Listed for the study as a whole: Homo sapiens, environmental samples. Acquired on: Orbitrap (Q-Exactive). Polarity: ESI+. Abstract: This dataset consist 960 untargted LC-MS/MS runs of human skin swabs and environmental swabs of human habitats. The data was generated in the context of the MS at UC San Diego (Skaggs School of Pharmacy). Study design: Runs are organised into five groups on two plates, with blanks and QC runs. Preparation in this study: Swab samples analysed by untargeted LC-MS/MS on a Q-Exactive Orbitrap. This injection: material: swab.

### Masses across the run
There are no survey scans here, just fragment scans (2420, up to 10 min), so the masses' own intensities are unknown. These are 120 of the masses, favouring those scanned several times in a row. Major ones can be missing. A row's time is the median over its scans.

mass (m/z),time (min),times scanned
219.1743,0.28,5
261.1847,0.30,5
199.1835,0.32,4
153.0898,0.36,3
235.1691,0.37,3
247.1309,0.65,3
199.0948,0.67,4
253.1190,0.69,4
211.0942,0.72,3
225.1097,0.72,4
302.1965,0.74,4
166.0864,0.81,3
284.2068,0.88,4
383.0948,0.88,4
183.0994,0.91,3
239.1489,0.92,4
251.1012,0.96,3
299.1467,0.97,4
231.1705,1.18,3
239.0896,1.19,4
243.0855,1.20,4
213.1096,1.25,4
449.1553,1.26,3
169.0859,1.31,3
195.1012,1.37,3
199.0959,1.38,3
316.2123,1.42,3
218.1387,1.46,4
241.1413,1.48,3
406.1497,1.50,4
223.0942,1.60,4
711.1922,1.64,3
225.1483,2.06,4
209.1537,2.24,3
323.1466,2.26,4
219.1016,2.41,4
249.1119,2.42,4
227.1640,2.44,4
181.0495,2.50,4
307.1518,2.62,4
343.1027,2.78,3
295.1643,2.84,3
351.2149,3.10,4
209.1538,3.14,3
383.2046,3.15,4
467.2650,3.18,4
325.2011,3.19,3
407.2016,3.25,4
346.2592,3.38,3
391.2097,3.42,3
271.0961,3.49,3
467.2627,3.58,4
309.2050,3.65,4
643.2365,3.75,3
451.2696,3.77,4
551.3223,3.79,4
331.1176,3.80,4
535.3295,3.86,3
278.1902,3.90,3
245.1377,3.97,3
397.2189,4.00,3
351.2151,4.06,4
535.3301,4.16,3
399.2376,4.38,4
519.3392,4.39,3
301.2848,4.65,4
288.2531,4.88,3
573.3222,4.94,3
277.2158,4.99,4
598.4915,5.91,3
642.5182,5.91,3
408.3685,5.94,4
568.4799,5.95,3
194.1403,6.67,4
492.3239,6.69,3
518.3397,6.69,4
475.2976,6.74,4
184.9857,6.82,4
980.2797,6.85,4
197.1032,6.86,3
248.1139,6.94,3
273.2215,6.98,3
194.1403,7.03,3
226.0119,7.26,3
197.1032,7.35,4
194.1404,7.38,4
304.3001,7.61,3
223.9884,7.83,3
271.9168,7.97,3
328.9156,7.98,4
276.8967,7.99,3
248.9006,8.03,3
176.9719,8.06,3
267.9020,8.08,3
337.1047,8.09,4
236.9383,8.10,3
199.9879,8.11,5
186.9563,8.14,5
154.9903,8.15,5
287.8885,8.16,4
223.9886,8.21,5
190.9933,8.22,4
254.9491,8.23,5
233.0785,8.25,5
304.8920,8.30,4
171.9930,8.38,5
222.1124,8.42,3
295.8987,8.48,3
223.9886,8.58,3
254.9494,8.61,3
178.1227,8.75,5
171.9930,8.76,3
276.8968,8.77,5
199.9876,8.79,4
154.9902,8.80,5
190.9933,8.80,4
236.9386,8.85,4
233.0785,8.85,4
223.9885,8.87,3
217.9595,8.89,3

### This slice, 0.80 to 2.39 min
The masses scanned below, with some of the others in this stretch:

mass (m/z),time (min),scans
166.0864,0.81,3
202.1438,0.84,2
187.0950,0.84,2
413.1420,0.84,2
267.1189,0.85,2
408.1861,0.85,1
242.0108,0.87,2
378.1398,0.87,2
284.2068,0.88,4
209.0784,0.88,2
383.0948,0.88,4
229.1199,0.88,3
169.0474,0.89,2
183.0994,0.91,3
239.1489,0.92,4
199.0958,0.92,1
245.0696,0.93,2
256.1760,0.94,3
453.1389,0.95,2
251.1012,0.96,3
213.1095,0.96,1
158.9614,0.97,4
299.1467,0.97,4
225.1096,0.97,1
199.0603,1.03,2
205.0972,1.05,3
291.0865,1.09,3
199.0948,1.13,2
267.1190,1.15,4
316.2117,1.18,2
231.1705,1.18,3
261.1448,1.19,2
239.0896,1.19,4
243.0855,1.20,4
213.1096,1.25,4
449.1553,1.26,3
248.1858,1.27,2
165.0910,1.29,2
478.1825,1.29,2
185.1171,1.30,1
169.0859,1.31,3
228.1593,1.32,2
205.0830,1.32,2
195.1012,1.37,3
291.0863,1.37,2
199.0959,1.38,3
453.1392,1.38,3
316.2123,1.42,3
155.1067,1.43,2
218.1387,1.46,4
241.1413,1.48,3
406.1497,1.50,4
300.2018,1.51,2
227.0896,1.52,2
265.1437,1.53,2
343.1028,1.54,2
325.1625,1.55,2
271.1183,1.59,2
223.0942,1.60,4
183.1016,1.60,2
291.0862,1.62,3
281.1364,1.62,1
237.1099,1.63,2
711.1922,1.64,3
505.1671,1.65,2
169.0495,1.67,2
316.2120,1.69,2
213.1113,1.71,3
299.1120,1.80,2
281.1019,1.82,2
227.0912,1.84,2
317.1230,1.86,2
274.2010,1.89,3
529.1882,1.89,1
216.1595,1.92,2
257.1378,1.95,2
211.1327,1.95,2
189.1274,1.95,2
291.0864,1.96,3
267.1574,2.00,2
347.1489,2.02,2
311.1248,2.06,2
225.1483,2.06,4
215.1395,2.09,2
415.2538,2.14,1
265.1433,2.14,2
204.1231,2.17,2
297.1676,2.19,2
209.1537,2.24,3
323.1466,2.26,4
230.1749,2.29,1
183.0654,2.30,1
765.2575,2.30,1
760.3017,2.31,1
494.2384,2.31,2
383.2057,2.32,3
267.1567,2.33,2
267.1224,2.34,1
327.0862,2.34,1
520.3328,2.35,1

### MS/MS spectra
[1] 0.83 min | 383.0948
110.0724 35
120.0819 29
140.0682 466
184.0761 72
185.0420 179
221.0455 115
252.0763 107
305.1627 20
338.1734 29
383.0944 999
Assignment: Composition C15H20NaO10+; not identified further.

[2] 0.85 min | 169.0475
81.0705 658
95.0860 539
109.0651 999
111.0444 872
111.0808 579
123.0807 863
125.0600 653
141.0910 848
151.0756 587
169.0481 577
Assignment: Tentative composition C6H10NaO4+. This scan alone may not settle the call. Some main peaks are unassigned, so the spectrum may be mixed.

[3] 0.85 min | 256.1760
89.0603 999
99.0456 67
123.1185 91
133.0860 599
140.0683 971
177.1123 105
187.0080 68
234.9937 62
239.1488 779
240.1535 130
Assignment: Tentative composition C10H26NO6+. This scan alone may not settle the call. Confidence 0.82.
Peaks:
- 89.0603 C4H9O2+
- 133.0860 C6H13O3+
- 177.1123 C8H17O4+
- 239.1488 C10H23O6+
Candidates for C10H22O6 [M+NH4]+, with the chance of each:
- pentaethylene glycol, OCCOCCOCCOCCOCCO, p=14%
- other, p=86%

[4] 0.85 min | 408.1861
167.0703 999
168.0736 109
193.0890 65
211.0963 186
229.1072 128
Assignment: Tentatively COc1cc(CC(O)CO)cc(OC)c1OC1OC(CO)C(O)C(O)C1O or a related isomer (C17H26O10, [M+NH4]+). Confidence 0.53.
Peaks:
- 167.0703 C9H11O3+
- 211.0963 C11H15O4+
- 229.1072 C11H17O5+

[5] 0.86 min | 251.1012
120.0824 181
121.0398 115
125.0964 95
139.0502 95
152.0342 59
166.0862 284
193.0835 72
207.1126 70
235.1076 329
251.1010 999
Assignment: Mass differences fit CO2 to 207.1126. Low-mass fragments fit 139.0502 C6H7N2O2+. Formula: undetermined. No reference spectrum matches.

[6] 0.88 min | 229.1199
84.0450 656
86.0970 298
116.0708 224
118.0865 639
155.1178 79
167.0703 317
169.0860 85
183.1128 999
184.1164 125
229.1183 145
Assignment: Low-mass fragments fit 155.1178 C8H15N2O+, 118.0865 C5H12NO2+, 116.0708 C5H10NO2+, 86.0970 C5H12N+, 84.0450 C4H6NO+. Often a marker: 86.0970 (leucine or isoleucine immonium), 84.0450 (glutamate or glutamine fragment); isomers are possible. Formula: undetermined. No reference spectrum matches.

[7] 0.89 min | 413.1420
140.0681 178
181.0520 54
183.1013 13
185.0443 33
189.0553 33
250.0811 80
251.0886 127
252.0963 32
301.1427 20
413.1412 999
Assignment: Comes out with scan 4, and the two masses fit one molecule, C17H26O10, as [M+NH4]+ there and [M+Na]+ here. So this ion is probably C17H26NaO10+.
Peaks:
- 183.1013 C10H15O3+
- 185.0443 C8H9O5+
- 189.0553 C11H9O3+
- 250.0811 C11H15NaO5+•
- 251.0886 C11H16NaO5+
- 413.1412 C17H26NaO10+ precursor
Candidates for C17H26O10 [M+Na]+, with the chance of each:
- COc1cc(CC(O)CO)cc(OC)c1OC1OC(CO)C(O)C(O)C1O, p=50%
- other, p=50%

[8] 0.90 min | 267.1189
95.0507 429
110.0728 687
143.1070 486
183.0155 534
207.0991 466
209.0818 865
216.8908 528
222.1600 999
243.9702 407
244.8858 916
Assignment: Mass differences fit C2H4O2 to 207.0991. Low-mass fragments fit 143.1070 C8H15O2+. Formula: undetermined. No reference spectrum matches.

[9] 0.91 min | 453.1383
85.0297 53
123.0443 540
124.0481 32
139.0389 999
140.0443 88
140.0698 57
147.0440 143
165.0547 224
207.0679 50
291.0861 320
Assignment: Tentatively Catechin 7-O-glucopyranoside, OCC1OC(Oc2cc(O)c3c(c2)OC(c2ccc(O)c(O)c2)C(O)C3)C(O)C(O)C1O or a related isomer (C21H24O11, [M+H]+). Confidence 0.50. Likely class: Flavonoids.
Peaks:
- 123.0443 C7H7O2+
- 139.0389 C7H7O3+
- 147.0440 C9H7O2+
- 165.0547 C9H9O3+
- 291.0861 C15H15O6+

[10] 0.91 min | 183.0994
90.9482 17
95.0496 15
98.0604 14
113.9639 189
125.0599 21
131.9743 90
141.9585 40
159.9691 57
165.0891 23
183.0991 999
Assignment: Tentative composition C6H11N6O+. This scan alone may not settle the call.

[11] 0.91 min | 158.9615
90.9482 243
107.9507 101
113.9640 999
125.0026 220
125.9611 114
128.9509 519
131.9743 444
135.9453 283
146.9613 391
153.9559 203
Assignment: Reads as salt cluster ion. Confidence 0.80.

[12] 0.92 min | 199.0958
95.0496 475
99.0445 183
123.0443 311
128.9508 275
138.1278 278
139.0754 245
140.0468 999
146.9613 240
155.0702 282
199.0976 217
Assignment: Likely formula C10H14O4 ([M+H]+, ion C10H15O4+). This scan alone may not settle the call. Confidence 0.86.
Peaks:
- 95.0496 C6H7O+
- 99.0445 C5H7O2+
- 123.0443 C7H7O2+
- 139.0754 C8H11O2+
- 140.0468 C7H8O3+•
- 155.0702 C8H11O3+
- 199.0976 C10H15O4+ precursor

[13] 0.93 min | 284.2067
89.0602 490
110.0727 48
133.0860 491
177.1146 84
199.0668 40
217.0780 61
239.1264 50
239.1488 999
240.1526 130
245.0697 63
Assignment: [M+NH4]+ of C12H26O6; best candidate, uncertain: 3,6,9,12,15-Pentaoxaheptadecan-1-ol, CCOCCOCCOCCOCCOCCO. Confidence 0.53. Likely class: Organooxygen compounds.
Peaks:
- 89.0602 C4H9O2+
- 133.0860 C6H13O3+
- 239.1488 C10H23O6+
Candidates for C12H26O6 [M+NH4]+, with the chance of each:
- 3,6,9,12,15-Pentaoxaheptadecan-1-ol, CCOCCOCCOCCOCCOCCO, p=53%
- other, p=47%

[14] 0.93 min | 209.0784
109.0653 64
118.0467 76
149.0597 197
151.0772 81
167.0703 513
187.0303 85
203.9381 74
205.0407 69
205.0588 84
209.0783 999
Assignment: Tentative composition C9H14NaO4+. This scan alone may not settle the call.

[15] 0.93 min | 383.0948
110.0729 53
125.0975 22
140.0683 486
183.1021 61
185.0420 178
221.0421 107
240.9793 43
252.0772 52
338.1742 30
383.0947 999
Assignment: Composition C15H20NaO10+; not identified further.

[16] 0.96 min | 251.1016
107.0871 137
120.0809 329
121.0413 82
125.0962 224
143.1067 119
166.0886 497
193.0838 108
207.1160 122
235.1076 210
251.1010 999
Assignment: Low-mass fragments fit 143.1067 C8H15O2+, 120.0809 C8H10N+. Often a marker: 120.0809 (phenylalanine immonium); isomers are possible. Formula: undetermined. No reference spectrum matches.

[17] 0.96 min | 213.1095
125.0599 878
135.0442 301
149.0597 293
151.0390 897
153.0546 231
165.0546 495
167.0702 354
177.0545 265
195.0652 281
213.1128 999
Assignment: Low-mass fragments fit 153.0546 C8H9O3+. Formula: undetermined. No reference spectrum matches.

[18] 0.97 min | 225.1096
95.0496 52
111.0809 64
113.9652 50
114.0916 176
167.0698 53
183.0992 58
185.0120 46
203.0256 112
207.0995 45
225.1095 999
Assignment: Tentative composition C10H18NaO4+. This scan alone may not settle the call.

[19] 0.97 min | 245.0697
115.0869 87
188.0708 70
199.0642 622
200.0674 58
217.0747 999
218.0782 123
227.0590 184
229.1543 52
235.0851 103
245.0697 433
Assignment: Reads as metal adduct ion. Confidence 0.85.

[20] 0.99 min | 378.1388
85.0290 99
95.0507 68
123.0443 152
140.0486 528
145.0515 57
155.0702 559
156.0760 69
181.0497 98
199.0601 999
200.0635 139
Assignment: Tentative composition C15H24NO10+. Confidence 0.89. Likely class: Tannins. This scan alone may not settle the call.
Peaks:
- 85.0290 C4H5O2+
- 123.0443 C7H7O2+
- 155.0702 C8H11O3+
- 181.0497 C9H9O4+
- 199.0601 C9H11O5+

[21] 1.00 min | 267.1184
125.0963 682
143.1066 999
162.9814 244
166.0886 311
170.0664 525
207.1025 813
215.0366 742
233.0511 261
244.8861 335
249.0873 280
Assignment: Low-mass fragments fit 143.1066 C8H15O2+. Formula: undetermined. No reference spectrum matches.

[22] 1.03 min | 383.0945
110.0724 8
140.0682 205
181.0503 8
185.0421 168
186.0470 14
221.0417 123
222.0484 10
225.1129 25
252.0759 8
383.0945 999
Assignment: Composition C15H20NaO10+; not identified further. Confidence 0.99.
Peaks:
- 185.0421 C6H10NaO5+
- 221.0417 C9H10NaO5+
- 225.1129 C12H17O4+
- 383.0945 C15H20NaO10+ precursor

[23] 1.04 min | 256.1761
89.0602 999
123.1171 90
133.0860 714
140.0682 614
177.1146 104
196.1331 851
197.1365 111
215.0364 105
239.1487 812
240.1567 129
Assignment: Tentative composition C10H26NO6+. This ion alone may not settle the call. Confidence 0.59.
Peaks:
- 89.0602 C4H9O2+
- 123.1171 C9H15+
- 133.0860 C6H13O3+
- 239.1487 C10H23O6+

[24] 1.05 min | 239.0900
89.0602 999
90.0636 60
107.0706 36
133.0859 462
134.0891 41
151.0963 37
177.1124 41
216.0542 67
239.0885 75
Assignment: Low-mass fragments fit 133.0859 C6H13O3+, 89.0602 C4H9O2+. Often a marker: 133.0859 (polyethylene glycol unit), 89.0602 (polyethylene glycol unit); isomers are possible. Formula: undetermined. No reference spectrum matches.

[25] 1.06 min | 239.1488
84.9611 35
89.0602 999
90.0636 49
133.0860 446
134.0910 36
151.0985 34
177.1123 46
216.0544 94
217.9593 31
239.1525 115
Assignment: Tentatively pentaethylene glycol, OCCOCCOCCOCCOCCO or a related isomer (C10H22O6, [M+H]+). This scan alone may not settle the call. Confidence 0.54.
Peaks:
- 89.0602 C4H9O2+
- 133.0860 C6H13O3+
- 177.1123 C8H17O4+
Candidates for C10H22O6 [M+H]+, with the chance of each:
- pentaethylene glycol, OCCOCCOCCOCCOCCO, p=46%
- other, p=54%

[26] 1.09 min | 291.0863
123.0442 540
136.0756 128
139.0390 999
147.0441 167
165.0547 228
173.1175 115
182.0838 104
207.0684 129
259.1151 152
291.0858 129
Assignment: [M+H]+ of C15H14O6; best candidate, uncertain: epicatechin, Oc1cc(O)c2c(c1)OC(c1ccc(O)c(O)c1)C(O)C2. This scan alone may not settle the call. Confidence 0.57.
Peaks:
- 123.0442 C7H7O2+
- 139.0390 C7H7O3+
- 147.0441 C9H7O2+
- 165.0547 C9H9O3+
- 291.0858 C15H15O6+ precursor
Candidates for C15H14O6 [M+H]+, with the chance of each:
- epicatechin, Oc1cc(O)c2c(c1)OC(c1ccc(O)c(O)c1)C(O)C2, p=57%
- Oc1cc(O)c(CC2OC2c2ccc(O)c(O)c2)c(O)c1, p=3%
- 2-(2,3-dihydroxyphenyl)-3,4-dihydro-2H-chromene-3,5,7-triol, Oc1cc(O)c2c(c1)OC(c1cccc(O)c1O)C(O)C2, p=3%
- other, p=37%

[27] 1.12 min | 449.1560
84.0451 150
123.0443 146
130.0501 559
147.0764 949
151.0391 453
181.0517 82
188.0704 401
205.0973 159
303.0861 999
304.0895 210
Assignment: Likely formula C21H24N2O9 ([M+H]+, ion C21H25N2O9+). Confidence 0.87.
Peaks:
- 84.0451 C4H6NO+
- 123.0443 C7H7O2+
- 130.0501 C5H8NO3+
- 147.0764 C5H11N2O3+
- 151.0391 C8H7O3+
- 188.0704 C11H10NO2+
- 205.0973 C11H13N2O2+
- 303.0861 C16H15O6+
Candidates for C21H24N2O9 [M+H]+, with the chance of each:
- NC(=O)CCC(NCc1c(O)cc(O)c2c1OC(c1ccc(O)c(O)c1)C(O)C2)C(=O)O (in silico), p=15%
- other, p=85%

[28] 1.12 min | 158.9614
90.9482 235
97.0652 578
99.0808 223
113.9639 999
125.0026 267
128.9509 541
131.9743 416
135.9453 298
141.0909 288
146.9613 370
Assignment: Reads as salt cluster ion. Confidence 0.97.

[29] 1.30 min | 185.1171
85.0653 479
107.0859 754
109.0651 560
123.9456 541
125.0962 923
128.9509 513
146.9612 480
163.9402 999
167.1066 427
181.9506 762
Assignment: Likely formula C10H16O3 ([M+H]+, ion C10H17O3+). Some main peaks are unassigned, so the spectrum may be mixed.

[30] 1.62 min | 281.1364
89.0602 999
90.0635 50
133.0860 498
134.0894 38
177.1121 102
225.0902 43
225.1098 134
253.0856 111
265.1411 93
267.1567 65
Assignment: Low-mass fragments fit 133.0860 C6H13O3+, 89.0602 C4H9O2+. Often a marker: 133.0860 (polyethylene glycol unit), 89.0602 (polyethylene glycol unit); isomers are possible. Formula: undetermined. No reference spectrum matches.

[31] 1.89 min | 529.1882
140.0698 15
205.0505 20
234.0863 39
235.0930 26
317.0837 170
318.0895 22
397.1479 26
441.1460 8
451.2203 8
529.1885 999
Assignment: Likely formula C22H34O13 ([M+Na]+, ion C22H34NaO13+). This scan alone may not settle the call. Confidence 0.90.
Peaks:
- 205.0505 C11H9O4+
- 234.0863 C11H15NaO4+•
- 317.0837 C11H18NaO9+
- 397.1479 C17H26NaO9+
- 529.1885 C22H34NaO13+ precursor

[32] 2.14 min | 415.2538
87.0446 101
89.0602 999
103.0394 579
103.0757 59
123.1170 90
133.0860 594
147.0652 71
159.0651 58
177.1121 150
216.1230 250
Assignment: [M+H]+ of C18H38O10, probably Nonaethylene glycol, OCCOCCOCCOCCOCCOCCOCCOCCOCCO. Confidence 0.79. Likely class: Organooxygen compounds.
Peaks:
- 87.0446 C4H7O2+
- 89.0602 C4H9O2+ (*CCOCCO)
- 103.0394 C4H7O3+
- 103.0757 C5H11O2+
- 123.1170 C9H15+
- 133.0860 C6H13O3+ (*CCOCCOCCO)
- 147.0652 C6H11O4+
- 159.0651 C7H11O4+
- 177.1121 C8H17O4+ (*CCOCCOCCOCCO)
Candidates for C18H38O10 [M+H]+, with the chance of each:
- Nonaethylene glycol, OCCOCCOCCOCCOCCOCCOCCOCCOCCO, p=79%
- other, p=21%

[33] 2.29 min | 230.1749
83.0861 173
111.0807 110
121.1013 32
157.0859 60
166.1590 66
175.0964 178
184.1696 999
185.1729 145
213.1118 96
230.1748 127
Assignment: Likely formula C12H23NO3 ([M+H]+, ion C12H24NO3+). Confidence 0.98. Likely class: Carboxylic acids and derivatives.
Peaks:
- 83.0861 C6H11+
- 111.0807 C7H11O+
- 157.0859 C8H13O3+
- 166.1590 C11H20N+
- 184.1696 C11H22NO+
- 230.1748 C12H24NO3+ precursor

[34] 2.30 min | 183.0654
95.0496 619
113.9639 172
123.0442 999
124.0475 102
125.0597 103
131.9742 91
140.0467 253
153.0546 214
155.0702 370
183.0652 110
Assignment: Likely formula C9H10O4 ([M+H]+, ion C9H11O4+). Confidence 0.98.
Peaks:
- 95.0496 C6H7O+
- 123.0442 C7H7O2+
- 125.0597 C7H9O2+
- 140.0467 C7H8O3+•
- 153.0546 C8H9O3+
- 155.0702 C8H11O3+
- 183.0652 C9H11O4+ precursor
Candidates for C9H10O4 [M+H]+, with the chance of each:
- Syringaldehyde, COc1cc(C=O)cc(OC)c1O, p=29%
- 5-hydroxy-2,4-dimethoxybenzaldehyde, COc1cc(OC)c(C=O)cc1O, p=3%
- 4-hydroxy-2,5-dimethoxybenzaldehyde, COc1cc(C=O)c(OC)cc1O, p=3%
- other, p=65%

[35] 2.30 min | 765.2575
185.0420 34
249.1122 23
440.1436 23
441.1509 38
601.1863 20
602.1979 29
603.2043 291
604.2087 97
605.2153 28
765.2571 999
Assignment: Eleutheroside E, C34H46O18, [M+Na]+, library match (level 2). SMILES C1(c2cc(OC)c(OC3OC(CO)C(O)C(O)C3O)c(OC)c2)OCC2C(c3cc(OC)c(OC4OC(CO)C(O)C(O)C4O)c(OC)c3)OCC12 Regioisomers cannot be ruled out by MS2. Belongs to Lignan glycosides.
Peaks:
- 185.0420 C6H10NaO5+
- 441.1509 C22H26NaO8+
- 602.1979 C28H35NaO13+•
- 603.2043 C28H36NaO13+
- 765.2571 C34H46NaO18+ precursor

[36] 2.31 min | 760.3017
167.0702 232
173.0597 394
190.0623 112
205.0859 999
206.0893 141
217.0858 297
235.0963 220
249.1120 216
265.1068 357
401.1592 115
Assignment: Elutes with scan 35, and the two masses fit one molecule, C34H46O18, as [M+Na]+ there and [M+NH4]+ here. C34H46O18, seen as [M+NH4]+. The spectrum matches Eleutheroside E, COc1cc(C2OCC3C(c4cc(OC)c(OC5OC(CO)C(O)C(O)C5O)c(OC)c4)OCC23)cc(OC)c1OC1OC(CO)C(O)C(O)C1O (MSI level 2). Stereochemistry is not determined. Class: Lignan glycosides.
Peaks:
- 167.0702 C9H11O3+
- 173.0597 C11H9O2+
- 190.0623 C11H10O3+•
- 205.0859 C12H13O3+
- 217.0858 C13H13O3+
- 235.0963 C13H15O4+
- 265.1068 C14H17O5+
- 401.1592 C22H25O7+

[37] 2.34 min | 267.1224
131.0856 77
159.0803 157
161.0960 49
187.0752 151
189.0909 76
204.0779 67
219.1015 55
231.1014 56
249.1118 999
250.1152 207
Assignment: Likely formula C14H18O5 ([M+H]+, ion C14H19O5+). Confidence 0.95.
Peaks:
- 131.0856 C10H11+
- 159.0803 C11H11O+
- 161.0960 C11H13O+
- 187.0752 C12H11O2+
- 189.0909 C12H13O2+
- 219.1015 C13H15O3+
- 231.1014 C14H15O3+
- 249.1118 C14H17O4+

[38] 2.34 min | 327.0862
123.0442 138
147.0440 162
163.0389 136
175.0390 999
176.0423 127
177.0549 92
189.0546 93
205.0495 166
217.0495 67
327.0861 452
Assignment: Composition C18H15O6+; not identified further. Confidence 1.00. Likely class: Flavonoids.
Peaks:
- 123.0442 C7H7O2+
- 147.0440 C9H7O2+
- 163.0389 C9H7O3+
- 175.0390 C10H7O3+
- 177.0549 C10H9O3+
- 189.0546 C11H9O3+
- 205.0495 C11H9O4+
- 217.0495 C12H9O4+
- 327.0861 C18H15O6+ precursor

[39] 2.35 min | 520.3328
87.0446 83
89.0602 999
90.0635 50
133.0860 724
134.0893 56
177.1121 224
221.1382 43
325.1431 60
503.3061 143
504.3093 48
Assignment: [M+NH4]+, C22H46O12, OCCOCCOCCOCCOCCOCCOCCOCCOCCOCCOCCO, undecaethylene glycol [level 2]. Belongs to Organic oxygen compounds > Organooxygen compounds.
Peaks:
- 87.0446 C4H7O2+
- 89.0602 C4H9O2+ (*CCOCCO)
- 133.0860 C6H13O3+ (*CCOCCOCCO)
- 177.1121 C8H17O4+ (*CCOCCOCCOCCO)
- 221.1382 C10H21O5+ (*CCOCCOCCOCCOCCO)
- 503.3061 C22H47O12+

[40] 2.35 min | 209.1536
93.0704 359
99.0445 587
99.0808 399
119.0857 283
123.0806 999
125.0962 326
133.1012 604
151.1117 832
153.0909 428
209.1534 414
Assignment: Composition C13H21O2+; not identified further. Confidence 1.00.
Peaks:
- 93.0704 C7H9+
- 99.0445 C5H7O2+
- 99.0808 C6H11O+
- 119.0857 C9H11+
- 123.0806 C8H11O+
- 133.1012 C10H13+
- 151.1117 C10H15O+
- 153.0909 C9H13O2+
- 209.1534 C13H21O2+ precursor

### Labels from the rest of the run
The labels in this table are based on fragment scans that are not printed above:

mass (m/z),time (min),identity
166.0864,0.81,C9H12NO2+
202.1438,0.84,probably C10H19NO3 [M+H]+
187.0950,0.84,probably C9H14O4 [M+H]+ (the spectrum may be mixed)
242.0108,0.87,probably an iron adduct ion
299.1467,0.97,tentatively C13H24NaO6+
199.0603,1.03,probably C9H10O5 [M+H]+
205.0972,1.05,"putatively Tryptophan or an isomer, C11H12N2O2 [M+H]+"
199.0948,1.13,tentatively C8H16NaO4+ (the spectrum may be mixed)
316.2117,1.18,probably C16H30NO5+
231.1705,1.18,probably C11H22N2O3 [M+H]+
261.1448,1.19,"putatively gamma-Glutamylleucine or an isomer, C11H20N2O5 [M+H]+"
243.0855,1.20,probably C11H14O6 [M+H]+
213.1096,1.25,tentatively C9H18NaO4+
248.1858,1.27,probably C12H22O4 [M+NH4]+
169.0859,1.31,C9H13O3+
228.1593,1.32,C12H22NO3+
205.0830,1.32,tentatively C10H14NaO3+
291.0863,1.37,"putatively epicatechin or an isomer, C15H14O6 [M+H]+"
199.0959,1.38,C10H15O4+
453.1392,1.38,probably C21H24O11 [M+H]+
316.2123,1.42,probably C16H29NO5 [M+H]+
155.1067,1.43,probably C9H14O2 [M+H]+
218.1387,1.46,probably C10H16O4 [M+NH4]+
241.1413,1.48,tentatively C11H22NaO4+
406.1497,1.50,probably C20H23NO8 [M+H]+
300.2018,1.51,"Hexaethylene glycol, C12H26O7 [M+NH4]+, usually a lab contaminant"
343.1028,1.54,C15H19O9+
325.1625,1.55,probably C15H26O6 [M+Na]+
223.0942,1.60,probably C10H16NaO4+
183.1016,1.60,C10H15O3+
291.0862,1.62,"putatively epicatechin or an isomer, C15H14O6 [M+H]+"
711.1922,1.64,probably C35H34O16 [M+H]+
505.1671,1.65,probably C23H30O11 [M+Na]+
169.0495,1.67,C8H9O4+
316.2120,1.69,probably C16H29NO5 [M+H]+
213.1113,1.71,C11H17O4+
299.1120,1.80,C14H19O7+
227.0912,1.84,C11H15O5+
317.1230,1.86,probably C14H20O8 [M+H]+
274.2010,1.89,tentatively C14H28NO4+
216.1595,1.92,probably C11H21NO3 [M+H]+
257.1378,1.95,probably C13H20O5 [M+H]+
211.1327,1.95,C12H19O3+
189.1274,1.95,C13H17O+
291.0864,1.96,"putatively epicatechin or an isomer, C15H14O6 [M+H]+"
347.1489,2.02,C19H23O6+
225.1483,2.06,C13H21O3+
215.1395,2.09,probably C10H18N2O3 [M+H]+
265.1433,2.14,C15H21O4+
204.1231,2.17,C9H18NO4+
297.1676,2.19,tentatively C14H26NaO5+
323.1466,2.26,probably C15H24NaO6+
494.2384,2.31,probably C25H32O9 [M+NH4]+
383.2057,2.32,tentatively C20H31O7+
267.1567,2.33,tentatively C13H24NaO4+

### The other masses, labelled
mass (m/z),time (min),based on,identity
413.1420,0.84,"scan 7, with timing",probably [M+Na]+ of the molecule that gives 408.1861 (tentatively COc1cc(CC(O)CO)cc(OC)c1OC1OC(CO)C(O)C(O)C1O or an isomer)
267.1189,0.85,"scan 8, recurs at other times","unlabelled (perhaps background, or a peak's tail)"
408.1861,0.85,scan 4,"tentatively COc1cc(CC(O)CO)cc(OC)c1OC1OC(CO)C(O)C(O)C1O or an isomer, C17H26O10 [M+NH4]+"
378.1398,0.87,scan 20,tentatively C15H24NO10+
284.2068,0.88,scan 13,"tentatively 3,6,9,12,15-Pentaoxaheptadecan-1-ol, C12H26O6 [M+NH4]+, usually a lab contaminant"
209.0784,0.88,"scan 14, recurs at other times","tentatively C9H14NaO4+ (perhaps background, or a peak's tail)"
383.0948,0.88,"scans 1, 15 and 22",probably C15H20NaO10+
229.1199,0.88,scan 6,unlabelled
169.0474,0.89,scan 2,tentatively C6H10NaO4+ (the spectrum may be mixed)
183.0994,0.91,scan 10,tentatively C6H11N6O+
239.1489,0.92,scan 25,"tentatively pentaethylene glycol or an isomer, C10H22O6 [M+H]+, usually a lab contaminant"
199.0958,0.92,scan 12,probably C10H14O4 [M+H]+
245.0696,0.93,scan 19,probably a metal adduct ion
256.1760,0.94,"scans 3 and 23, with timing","probably [M+NH4]+ of the molecule that gives 239.1489 (tentatively pentaethylene glycol or an isomer), usually a lab contaminant"
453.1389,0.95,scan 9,"tentatively Catechin 7-O-glucopyranoside or an isomer, C21H24O11 [M+H]+"
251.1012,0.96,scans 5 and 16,unlabelled
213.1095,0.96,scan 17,unlabelled
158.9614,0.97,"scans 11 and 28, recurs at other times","probably a salt cluster ion (perhaps background, or a peak's tail)"
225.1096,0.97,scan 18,tentatively C10H18NaO4+
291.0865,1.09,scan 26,"tentatively epicatechin, C15H14O6 [M+H]+"
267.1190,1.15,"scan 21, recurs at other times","unlabelled (perhaps background, or a peak's tail)"
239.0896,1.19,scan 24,unlabelled
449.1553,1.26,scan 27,probably C21H24N2O9 [M+H]+
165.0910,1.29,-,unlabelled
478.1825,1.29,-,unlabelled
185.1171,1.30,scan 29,probably C10H16O3 [M+H]+ (the spectrum may be mixed)
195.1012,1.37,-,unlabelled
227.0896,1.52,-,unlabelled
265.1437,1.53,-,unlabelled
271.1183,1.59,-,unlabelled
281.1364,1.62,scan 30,unlabelled
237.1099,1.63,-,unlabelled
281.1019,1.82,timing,probably [M+H-2H2O]+ of the molecule that gives 317.1230 (C14H20O8)
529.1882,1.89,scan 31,probably C22H34O13 [M+Na]+
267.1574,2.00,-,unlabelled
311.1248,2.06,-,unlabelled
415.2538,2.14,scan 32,"likely Nonaethylene glycol, C18H38O10 [M+H]+, usually a lab contaminant"
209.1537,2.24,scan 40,C13H21O2+
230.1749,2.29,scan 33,probably C12H23NO3 [M+H]+
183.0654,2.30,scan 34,probably C9H10O4 [M+H]+
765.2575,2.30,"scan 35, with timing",probably [M+Na]+ of the molecule that gives 760.3017 (putatively Eleutheroside E or an isomer)
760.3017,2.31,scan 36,"putatively Eleutheroside E or an isomer, C34H46O18 [M+NH4]+"
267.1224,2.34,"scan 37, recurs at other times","probably C14H18O5 [M+H]+ (perhaps background, or a peak's tail)"
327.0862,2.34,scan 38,C18H15O6+
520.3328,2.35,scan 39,"putatively undecaethylene glycol, C22H46O12 [M+NH4]+, usually a lab contaminant"

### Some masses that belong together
- At 0.85 min, 2 masses probably come from one molecule, tentatively COc1cc(CC(O)CO)cc(OC)c1OC1OC(CO)C(O)C(O)C1O or an isomer (C17H26O10): 408.1861 [M+NH4]+ and 413.1420 [M+Na]+.
- At 0.92 min, 2 masses probably come from one molecule, tentatively pentaethylene glycol or an isomer (C10H22O6), usually a lab contaminant: 239.1489 [M+H]+ and 256.1760 [M+NH4]+.
- At 1.86 min, 2 masses probably come from one molecule, C14H20O8: 317.1230 [M+H]+ and 281.1019 [M+H-2H2O]+.
- At 2.31 min, 2 masses probably come from one molecule, putatively Eleutheroside E or an isomer (C34H46O18): 760.3017 [M+NH4]+ and 765.2575 [M+Na]+.